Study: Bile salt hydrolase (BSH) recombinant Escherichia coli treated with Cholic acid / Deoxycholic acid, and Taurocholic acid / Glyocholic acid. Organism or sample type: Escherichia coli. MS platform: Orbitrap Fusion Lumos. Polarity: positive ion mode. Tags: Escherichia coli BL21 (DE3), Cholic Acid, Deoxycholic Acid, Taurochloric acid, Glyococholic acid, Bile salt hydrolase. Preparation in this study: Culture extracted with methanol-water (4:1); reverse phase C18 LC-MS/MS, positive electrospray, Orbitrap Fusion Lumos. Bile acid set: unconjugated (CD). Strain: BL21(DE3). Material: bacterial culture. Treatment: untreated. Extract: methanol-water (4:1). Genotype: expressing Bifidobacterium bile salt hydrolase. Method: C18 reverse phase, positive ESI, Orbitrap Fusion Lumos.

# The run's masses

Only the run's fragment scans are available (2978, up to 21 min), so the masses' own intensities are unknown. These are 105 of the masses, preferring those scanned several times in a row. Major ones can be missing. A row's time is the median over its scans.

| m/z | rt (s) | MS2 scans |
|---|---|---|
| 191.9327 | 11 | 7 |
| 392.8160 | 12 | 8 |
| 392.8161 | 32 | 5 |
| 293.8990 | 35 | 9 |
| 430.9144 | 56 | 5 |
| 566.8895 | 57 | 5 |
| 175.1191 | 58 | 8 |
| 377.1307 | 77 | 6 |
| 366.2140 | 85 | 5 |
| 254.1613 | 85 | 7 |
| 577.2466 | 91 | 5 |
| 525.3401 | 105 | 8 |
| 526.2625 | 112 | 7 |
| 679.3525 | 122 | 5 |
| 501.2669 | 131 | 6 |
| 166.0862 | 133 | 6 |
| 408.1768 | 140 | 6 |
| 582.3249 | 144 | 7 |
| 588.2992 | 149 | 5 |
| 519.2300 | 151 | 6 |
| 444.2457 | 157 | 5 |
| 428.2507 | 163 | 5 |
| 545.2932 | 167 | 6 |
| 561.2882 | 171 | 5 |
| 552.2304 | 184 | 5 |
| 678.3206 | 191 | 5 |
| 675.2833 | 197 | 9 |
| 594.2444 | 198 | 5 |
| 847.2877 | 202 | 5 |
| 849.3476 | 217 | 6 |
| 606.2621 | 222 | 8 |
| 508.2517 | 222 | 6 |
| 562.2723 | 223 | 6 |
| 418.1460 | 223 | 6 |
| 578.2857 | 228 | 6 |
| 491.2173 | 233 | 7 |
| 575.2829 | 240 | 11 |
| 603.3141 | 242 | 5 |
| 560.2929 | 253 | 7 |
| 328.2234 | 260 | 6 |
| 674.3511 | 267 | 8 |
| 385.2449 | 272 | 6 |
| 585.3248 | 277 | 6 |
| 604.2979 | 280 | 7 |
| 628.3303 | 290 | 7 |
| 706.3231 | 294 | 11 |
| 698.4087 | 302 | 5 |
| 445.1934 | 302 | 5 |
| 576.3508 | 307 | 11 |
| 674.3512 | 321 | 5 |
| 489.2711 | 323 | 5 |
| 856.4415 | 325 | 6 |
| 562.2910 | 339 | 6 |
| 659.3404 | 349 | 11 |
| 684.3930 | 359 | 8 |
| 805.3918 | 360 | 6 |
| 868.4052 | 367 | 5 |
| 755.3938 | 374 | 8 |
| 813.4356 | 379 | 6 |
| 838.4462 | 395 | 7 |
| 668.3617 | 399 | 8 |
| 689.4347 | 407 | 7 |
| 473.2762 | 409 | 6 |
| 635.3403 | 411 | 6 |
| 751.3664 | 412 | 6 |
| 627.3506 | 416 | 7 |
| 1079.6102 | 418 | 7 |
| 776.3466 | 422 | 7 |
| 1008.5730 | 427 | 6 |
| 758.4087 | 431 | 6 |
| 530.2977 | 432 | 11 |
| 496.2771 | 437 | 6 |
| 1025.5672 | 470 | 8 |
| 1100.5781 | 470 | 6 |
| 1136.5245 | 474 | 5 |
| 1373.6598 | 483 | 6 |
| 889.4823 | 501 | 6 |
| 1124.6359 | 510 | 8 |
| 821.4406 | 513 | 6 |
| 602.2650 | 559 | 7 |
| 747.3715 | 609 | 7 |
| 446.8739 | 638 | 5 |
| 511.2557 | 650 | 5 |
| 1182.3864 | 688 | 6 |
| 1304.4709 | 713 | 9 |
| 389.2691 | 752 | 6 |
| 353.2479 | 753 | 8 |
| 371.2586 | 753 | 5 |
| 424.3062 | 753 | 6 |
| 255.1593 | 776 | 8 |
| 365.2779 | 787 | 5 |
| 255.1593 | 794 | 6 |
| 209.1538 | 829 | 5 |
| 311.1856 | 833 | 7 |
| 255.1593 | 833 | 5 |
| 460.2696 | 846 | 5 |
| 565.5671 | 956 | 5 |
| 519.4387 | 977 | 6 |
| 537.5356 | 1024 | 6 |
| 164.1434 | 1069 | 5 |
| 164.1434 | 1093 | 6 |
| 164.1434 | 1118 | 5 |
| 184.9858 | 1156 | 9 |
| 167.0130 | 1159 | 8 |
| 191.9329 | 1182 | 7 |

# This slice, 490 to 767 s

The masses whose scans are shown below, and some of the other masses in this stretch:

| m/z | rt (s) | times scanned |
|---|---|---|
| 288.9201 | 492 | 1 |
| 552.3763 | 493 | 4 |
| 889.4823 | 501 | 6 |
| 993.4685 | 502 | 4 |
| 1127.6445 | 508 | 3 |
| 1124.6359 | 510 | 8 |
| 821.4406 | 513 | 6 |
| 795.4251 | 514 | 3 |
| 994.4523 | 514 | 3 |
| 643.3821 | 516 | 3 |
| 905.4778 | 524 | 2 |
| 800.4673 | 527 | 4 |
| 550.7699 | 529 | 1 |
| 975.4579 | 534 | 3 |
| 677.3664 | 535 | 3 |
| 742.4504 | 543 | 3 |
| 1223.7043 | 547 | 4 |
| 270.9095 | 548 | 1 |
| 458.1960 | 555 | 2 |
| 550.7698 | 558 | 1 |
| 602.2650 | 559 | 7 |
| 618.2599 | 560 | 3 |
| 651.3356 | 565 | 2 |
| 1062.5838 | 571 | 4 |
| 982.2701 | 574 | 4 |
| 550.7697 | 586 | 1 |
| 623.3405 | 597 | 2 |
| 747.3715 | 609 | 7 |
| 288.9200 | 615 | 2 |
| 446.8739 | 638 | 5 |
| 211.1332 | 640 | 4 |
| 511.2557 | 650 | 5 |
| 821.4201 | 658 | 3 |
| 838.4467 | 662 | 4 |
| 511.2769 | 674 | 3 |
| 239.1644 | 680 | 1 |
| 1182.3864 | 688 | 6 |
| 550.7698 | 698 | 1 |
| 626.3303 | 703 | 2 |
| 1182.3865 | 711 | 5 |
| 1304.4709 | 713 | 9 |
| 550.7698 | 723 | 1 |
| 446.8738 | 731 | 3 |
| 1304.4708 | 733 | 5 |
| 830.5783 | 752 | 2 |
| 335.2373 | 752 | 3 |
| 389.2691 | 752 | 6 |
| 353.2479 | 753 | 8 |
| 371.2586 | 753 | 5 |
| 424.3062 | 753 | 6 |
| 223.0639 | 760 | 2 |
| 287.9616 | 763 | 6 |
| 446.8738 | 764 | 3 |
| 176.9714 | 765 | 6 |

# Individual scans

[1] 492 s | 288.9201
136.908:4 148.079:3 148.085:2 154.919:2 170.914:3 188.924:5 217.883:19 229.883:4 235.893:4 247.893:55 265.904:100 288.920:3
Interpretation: Reads as inorganic or metal-containing ion.

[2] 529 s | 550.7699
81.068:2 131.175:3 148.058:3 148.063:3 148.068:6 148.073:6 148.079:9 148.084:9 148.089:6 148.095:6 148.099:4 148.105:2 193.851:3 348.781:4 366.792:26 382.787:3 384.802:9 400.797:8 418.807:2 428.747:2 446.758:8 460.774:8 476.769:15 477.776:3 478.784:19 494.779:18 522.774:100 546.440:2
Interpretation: Reads as inorganic or metal-containing ion.

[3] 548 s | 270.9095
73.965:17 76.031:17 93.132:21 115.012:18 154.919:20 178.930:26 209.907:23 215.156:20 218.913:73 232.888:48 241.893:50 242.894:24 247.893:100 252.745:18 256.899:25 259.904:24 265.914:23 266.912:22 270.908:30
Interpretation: Reads as inorganic or metal-containing ion.

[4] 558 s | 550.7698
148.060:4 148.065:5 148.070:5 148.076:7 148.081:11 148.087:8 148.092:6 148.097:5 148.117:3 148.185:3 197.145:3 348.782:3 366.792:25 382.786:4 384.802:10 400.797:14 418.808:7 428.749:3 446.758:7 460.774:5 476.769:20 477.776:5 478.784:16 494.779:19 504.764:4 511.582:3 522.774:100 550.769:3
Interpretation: Reads as inorganic or metal-containing ion.

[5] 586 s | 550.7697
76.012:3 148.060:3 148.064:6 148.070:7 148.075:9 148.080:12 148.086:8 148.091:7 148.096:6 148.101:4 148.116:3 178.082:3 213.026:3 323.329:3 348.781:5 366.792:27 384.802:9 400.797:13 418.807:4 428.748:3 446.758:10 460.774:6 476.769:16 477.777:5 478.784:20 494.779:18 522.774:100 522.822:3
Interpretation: Reads as inorganic or metal-containing ion.

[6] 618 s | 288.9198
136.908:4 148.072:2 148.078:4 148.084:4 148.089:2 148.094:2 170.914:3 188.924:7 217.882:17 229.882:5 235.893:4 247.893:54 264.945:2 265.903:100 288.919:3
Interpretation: Reads as inorganic or metal-containing ion.

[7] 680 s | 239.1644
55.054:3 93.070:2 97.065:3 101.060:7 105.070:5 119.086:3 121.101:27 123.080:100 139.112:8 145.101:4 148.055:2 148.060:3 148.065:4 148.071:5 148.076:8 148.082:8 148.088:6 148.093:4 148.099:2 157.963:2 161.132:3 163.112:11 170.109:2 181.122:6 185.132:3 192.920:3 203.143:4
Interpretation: Likely formula C14H22O3 ([M+H]+, ion C14H23O3+).
Peaks:
181.122 C11H17O2+ (C3H6O lost)
163.112 C11H15O+ (C3H8O2 lost)
139.112 C9H15O+
123.080 C8H11O+
121.101 C9H13+
105.070 C8H9+
101.060 C5H9O2+

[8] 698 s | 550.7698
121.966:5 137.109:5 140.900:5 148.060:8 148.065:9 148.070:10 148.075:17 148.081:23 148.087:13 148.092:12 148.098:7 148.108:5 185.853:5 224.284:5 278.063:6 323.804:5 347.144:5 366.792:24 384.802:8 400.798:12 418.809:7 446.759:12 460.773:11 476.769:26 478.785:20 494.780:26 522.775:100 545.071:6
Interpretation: Reads as inorganic or metal-containing ion.

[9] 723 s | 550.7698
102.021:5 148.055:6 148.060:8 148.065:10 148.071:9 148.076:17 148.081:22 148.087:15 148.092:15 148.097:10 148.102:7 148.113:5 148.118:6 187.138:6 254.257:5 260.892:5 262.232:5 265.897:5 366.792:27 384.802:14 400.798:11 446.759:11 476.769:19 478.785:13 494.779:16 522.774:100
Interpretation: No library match. No confident formula. Precursor loses CO to 522.774, C2H2O3 to 476.769.

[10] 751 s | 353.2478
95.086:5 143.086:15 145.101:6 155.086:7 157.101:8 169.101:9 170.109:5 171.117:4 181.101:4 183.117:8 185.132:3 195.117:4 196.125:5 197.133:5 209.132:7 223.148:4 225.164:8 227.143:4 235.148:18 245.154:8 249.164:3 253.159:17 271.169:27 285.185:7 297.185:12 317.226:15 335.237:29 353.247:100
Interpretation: Ion formula C24H33O2+; adduct and structure open.
Peaks:
353.247 C24H33O2+ precursor
335.237 C24H31O+ (H2O lost)
317.226 C24H29+ (2 H2O lost)
297.185 C20H25O2+ (C4H8 lost)
285.185 C19H25O2+ (C5H8 lost)
271.169 C18H23O2+ (C6H10 lost)
253.159 C18H21O+
249.164 C19H21+
245.154 C16H21O2+
235.148 C18H19+
227.143 C16H19O+
225.164 C17H21+
223.148 C17H19+
209.132 C16H17+
197.133 C15H17+
196.125 C15H16+•
195.117 C15H15+
185.132 C14H17+
183.117 C14H15+
181.101 C14H13+
171.117 C13H15+
170.109 C13H14+•
169.101 C13H13+
157.101 C12H13+
155.086 C12H11+
145.101 C11H13+
143.086 C11H11+
95.086 C7H11+

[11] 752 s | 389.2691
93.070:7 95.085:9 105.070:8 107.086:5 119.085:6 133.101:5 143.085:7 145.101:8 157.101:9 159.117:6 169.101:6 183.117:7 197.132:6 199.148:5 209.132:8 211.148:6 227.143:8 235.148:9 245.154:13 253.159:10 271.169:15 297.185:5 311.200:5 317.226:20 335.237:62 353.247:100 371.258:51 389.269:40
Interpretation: Ion formula C24H37O4+; adduct and structure open.
Peaks:
389.269 C24H37O4+ precursor
371.258 C24H35O3+ (H2O lost)
353.247 C24H33O2+ (2 H2O lost)
335.237 C24H31O+ (3 H2O lost)
317.226 C24H29+
311.200 C21H27O2+
271.169 C18H23O2+
245.154 C16H21O2+
227.143 C16H19O+
211.148 C16H19+
209.132 C16H17+
199.148 C15H19+
197.132 C15H17+
183.117 C14H15+
169.101 C13H13+
159.117 C12H15+
157.101 C12H13+
145.101 C11H13+
143.085 C11H11+
133.101 C10H13+
119.085 C9H11+
107.086 C8H11+
105.070 C8H9+
95.085 C7H11+
93.070 C7H9+

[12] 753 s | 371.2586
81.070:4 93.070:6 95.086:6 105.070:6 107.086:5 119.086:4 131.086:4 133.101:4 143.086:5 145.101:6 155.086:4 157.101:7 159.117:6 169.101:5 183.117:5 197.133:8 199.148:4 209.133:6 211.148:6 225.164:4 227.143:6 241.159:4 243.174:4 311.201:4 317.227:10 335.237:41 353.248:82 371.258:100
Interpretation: Ion formula C24H35O3+; adduct and structure open.
Peaks:
371.258 C24H35O3+ precursor
353.248 C24H33O2+ (H2O lost)
335.237 C24H31O+ (2 H2O lost)
317.227 C24H29+ (3 H2O lost)
311.201 C21H27O2+ (C3H8O lost)
243.174 C17H23O+
241.159 C17H21O+
227.143 C16H19O+
225.164 C17H21+
211.148 C16H19+
209.133 C16H17+
199.148 C15H19+
197.133 C15H17+
183.117 C14H15+
169.101 C13H13+
159.117 C12H15+
157.101 C12H13+
155.086 C12H11+
145.101 C11H13+
143.086 C11H11+
133.101 C10H13+
131.086 C10H11+
119.086 C9H11+
107.086 C8H11+
105.070 C8H9+
95.086 C7H11+
93.070 C7H9+
81.070 C6H9+

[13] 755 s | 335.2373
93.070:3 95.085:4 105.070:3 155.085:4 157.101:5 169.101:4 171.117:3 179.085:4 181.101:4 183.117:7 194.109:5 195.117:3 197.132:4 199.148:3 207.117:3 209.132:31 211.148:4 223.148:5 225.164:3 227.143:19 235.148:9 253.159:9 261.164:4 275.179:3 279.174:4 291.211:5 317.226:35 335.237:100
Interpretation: Best ion formula, uncertain: C24H31O+. Possibly formed in the source.
Peaks:
335.237 C24H31O+ precursor
317.226 C24H29+ (H2O lost)
291.211 C22H27+ (C2H4O lost)
279.174 C20H23O+ (C4H8 lost)
275.179 C21H23+ (C3H8O lost)
261.164 C20H21+ (C4H10O lost)
253.159 C18H21O+ (C6H10 lost)
235.148 C18H19+
227.143 C16H19O+
225.164 C17H21+
223.148 C17H19+
211.148 C16H19+
209.132 C16H17+
207.117 C16H15+
199.148 C15H19+
197.132 C15H17+
195.117 C15H15+
194.109 C15H14+•
183.117 C14H15+
181.101 C14H13+
179.085 C14H11+
171.117 C13H15+
169.101 C13H13+
157.101 C12H13+
155.085 C12H11+
105.070 C8H9+
95.085 C7H11+
93.070 C7H9+

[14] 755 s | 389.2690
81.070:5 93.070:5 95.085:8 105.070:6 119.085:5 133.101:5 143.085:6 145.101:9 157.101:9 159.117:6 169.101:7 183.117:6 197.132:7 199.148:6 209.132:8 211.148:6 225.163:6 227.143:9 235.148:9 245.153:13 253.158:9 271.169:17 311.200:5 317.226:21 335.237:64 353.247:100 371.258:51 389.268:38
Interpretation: Ion formula C24H37O4+; adduct and structure open. Class: Steroids and steroid derivatives.
Peaks:
389.268 C24H37O4+ precursor
371.258 C24H35O3+ (H2O lost)
353.247 C24H33O2+ (2 H2O lost)
335.237 C24H31O+ (3 H2O lost)
317.226 C24H29+
311.200 C21H27O2+
271.169 C18H23O2+
245.153 C16H21O2+
227.143 C16H19O+
225.163 C17H21+
211.148 C16H19+
209.132 C16H17+
199.148 C15H19+
197.132 C15H17+
183.117 C14H15+
169.101 C13H13+
159.117 C12H15+
157.101 C12H13+
145.101 C11H13+
143.085 C11H11+
133.101 C10H13+
119.085 C9H11+
105.070 C8H9+
95.085 C7H11+
93.070 C7H9+
81.070 C6H9+

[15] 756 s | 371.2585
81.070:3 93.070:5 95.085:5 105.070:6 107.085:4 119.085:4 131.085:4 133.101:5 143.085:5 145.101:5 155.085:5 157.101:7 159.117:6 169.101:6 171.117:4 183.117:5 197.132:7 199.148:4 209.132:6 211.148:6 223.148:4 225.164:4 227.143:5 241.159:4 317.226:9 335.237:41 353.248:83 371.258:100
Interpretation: Ion formula C24H35O3+; adduct and structure open.
Peaks:
371.258 C24H35O3+ precursor
353.248 C24H33O2+ (H2O lost)
335.237 C24H31O+ (2 H2O lost)
317.226 C24H29+ (3 H2O lost)
241.159 C17H21O+
227.143 C16H19O+
225.164 C17H21+
223.148 C17H19+
211.148 C16H19+
209.132 C16H17+
199.148 C15H19+
197.132 C15H17+
183.117 C14H15+
171.117 C13H15+
169.101 C13H13+
159.117 C12H15+
157.101 C12H13+
155.085 C12H11+
145.101 C11H13+
143.085 C11H11+
133.101 C10H13+
131.085 C10H11+
119.085 C9H11+
107.085 C8H11+
105.070 C8H9+
95.085 C7H11+
93.070 C7H9+
81.070 C6H9+

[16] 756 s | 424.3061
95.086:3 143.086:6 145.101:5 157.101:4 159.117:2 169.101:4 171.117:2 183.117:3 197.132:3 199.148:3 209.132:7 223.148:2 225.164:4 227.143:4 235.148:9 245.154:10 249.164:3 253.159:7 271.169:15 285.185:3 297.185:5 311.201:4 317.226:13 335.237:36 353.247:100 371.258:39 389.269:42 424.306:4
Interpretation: Tentatively 7-Ketodeoxycholic acid, CC(CCC(=O)O)C1CCC2C3C(=O)CC4CC(O)CCC4(C)C3CC(O)C12C (C24H38O5, [M+NH4]+).
Ranked candidates for C24H38O5 [M+NH4]+:
7-Ketodeoxycholic acid, CC(CCC(=O)O)C1CCC2C3C(=O)CC4CC(O)CCC4(C)C3CC(O)C12C, p=65%
other, p=35%
Peaks:
424.306 C24H42NO5+ precursor
389.269 C24H37O4+ (H2O + NH3 lost)
371.258 C24H35O3+ (2 H2O + NH3 lost)
353.247 C24H33O2+
335.237 C24H31O+
227.143 C16H19O+
209.132 C16H17+
157.101 C12H13+
145.101 C11H13+
143.086 C11H11+

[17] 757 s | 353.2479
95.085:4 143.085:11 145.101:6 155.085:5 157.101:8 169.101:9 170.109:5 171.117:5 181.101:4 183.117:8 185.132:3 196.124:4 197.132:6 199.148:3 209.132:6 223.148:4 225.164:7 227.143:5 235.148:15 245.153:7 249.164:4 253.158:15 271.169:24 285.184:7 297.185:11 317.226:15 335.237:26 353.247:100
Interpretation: Ion formula C24H33O2+; adduct and structure open.
Peaks:
353.247 C24H33O2+ precursor
335.237 C24H31O+ (H2O lost)
317.226 C24H29+ (2 H2O lost)
297.185 C20H25O2+ (C4H8 lost)
285.184 C19H25O2+ (C5H8 lost)
271.169 C18H23O2+ (C6H10 lost)
253.158 C18H21O+
249.164 C19H21+
245.153 C16H21O2+
235.148 C18H19+
227.143 C16H19O+
225.164 C17H21+
223.148 C17H19+
209.132 C16H17+
199.148 C15H19+
197.132 C15H17+
196.124 C15H16+•
185.132 C14H17+
183.117 C14H15+
181.101 C14H13+
171.117 C13H15+
170.109 C13H14+•
169.101 C13H13+
157.101 C12H13+
155.085 C12H11+
145.101 C11H13+
143.085 C11H11+
95.085 C7H11+

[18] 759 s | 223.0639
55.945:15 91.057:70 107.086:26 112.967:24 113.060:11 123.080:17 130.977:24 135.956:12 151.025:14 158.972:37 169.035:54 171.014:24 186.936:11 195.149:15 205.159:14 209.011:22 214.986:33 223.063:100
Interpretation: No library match. No confident formula. Small ions: 113.060 C6H9O2+, 107.086 C8H11+.

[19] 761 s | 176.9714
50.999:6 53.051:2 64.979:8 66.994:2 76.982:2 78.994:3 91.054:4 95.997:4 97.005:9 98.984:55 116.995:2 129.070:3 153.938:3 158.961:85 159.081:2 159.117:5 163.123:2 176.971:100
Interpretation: Tentatively Medronic acid, O=P(O)(O)CP(=O)(O)O (CH6O6P2, [M+H]+). Class: Organic phosphonic acids and derivatives.
Ranked candidates for CH6O6P2 [M+H]+:
Medronic acid, O=P(O)(O)CP(=O)(O)O, p=64%
other, p=36%
Peaks:
176.971 CH7O6P2+ precursor
158.961 CH5O5P2+ (H2O lost)
97.005 CH6O3P+ (HPO3 lost)

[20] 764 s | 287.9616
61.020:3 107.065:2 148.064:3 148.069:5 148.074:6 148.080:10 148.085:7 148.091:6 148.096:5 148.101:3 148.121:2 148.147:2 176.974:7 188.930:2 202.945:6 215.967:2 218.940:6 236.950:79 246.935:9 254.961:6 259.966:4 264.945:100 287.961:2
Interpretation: Reads as inorganic or metal-containing ion.

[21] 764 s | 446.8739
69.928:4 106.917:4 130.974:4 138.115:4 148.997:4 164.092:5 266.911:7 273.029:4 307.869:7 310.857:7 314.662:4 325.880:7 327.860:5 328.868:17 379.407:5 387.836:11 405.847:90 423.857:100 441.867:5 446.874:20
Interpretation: Reads as inorganic or metal-containing ion.

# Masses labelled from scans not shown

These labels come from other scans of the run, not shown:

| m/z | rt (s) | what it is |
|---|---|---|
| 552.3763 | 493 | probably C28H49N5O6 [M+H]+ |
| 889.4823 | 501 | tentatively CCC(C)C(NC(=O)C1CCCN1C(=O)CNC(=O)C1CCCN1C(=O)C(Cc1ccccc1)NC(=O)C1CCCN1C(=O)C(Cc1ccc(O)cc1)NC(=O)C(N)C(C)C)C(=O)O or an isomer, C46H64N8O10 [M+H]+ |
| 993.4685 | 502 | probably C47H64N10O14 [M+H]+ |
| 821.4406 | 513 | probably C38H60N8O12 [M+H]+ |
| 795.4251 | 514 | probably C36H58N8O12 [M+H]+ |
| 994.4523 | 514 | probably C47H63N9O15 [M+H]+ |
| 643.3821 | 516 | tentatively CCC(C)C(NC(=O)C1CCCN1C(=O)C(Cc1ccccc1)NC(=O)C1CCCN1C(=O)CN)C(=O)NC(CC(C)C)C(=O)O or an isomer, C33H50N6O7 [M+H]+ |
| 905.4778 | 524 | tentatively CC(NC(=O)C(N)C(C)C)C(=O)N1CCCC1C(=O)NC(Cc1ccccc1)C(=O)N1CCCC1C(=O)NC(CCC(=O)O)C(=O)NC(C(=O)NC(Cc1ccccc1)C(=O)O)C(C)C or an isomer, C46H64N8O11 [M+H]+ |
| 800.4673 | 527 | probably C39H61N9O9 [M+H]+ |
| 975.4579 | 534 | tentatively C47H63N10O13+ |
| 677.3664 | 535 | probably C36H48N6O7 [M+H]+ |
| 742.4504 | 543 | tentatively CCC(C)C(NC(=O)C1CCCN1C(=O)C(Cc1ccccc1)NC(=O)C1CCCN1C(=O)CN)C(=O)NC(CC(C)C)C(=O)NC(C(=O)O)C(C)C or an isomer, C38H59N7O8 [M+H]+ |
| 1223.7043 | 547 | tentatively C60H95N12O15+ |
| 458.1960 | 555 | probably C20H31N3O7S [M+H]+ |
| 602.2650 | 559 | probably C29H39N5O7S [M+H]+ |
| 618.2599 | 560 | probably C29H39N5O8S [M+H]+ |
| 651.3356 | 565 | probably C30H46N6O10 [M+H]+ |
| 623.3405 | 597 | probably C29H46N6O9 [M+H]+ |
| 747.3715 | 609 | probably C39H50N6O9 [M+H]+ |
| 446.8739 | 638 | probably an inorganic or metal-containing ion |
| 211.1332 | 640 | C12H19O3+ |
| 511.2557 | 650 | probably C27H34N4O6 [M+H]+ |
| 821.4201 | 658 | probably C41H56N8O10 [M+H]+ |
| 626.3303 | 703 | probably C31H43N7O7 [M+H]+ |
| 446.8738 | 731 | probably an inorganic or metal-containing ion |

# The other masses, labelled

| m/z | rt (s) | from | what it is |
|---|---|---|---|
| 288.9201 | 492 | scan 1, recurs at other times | probably an inorganic or metal-containing ion (perhaps background, or a peak's tail) |
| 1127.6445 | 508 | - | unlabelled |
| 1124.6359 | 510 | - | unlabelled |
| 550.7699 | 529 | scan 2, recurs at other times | probably an inorganic or metal-containing ion (perhaps background, or a peak's tail) |
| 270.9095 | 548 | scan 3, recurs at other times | probably an inorganic or metal-containing ion (perhaps background, or a peak's tail) |
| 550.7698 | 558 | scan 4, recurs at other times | probably an inorganic or metal-containing ion (perhaps background, or a peak's tail) |
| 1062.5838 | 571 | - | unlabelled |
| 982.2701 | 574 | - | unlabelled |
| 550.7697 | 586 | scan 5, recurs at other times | probably an inorganic or metal-containing ion (perhaps background, or a peak's tail) |
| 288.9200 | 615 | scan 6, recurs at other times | probably an inorganic or metal-containing ion (perhaps background, or a peak's tail) |
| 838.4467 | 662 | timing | probably [M+NH4]+ of the molecule that gives 821.4201 (C41H56N8O10) |
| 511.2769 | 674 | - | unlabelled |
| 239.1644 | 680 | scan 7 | probably C14H22O3 [M+H]+ |
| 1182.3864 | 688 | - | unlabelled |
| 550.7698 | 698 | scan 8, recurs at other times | probably an inorganic or metal-containing ion (perhaps background, or a peak's tail) |
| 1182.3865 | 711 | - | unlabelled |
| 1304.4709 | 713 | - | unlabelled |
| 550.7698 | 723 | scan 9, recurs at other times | unlabelled (perhaps background, or a peak's tail) |
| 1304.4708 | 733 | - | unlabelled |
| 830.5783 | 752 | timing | probably [2M+NH4]+ of the molecule that gives 424.3062 (tentatively 7-Ketodeoxycholic acid) |
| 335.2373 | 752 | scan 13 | tentatively C24H31O+ |
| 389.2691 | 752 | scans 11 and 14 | C24H37O4+ |
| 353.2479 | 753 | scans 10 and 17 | C24H33O2+ |
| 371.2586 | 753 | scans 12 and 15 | C24H35O3+ |
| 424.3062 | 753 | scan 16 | tentatively 7-Ketodeoxycholic acid, C24H38O5 [M+NH4]+ |
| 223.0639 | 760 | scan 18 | unlabelled |
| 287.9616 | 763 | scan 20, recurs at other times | probably an inorganic or metal-containing ion (perhaps background, or a peak's tail) |
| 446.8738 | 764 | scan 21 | probably an inorganic or metal-containing ion |
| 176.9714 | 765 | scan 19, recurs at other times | tentatively Medronic acid, CH6O6P2 [M+H]+ (perhaps background, or a peak's tail) |

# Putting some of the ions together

- At 658 s, 2 masses probably come from one molecule, C41H56N8O10: 821.4201 [M+H]+ and 838.4467 [M+NH4]+.
- At 753 s, 2 masses probably come from one molecule, tentatively 7-Ketodeoxycholic acid (C24H38O5): 424.3062 [M+NH4]+ and 830.5783 [2M+NH4]+.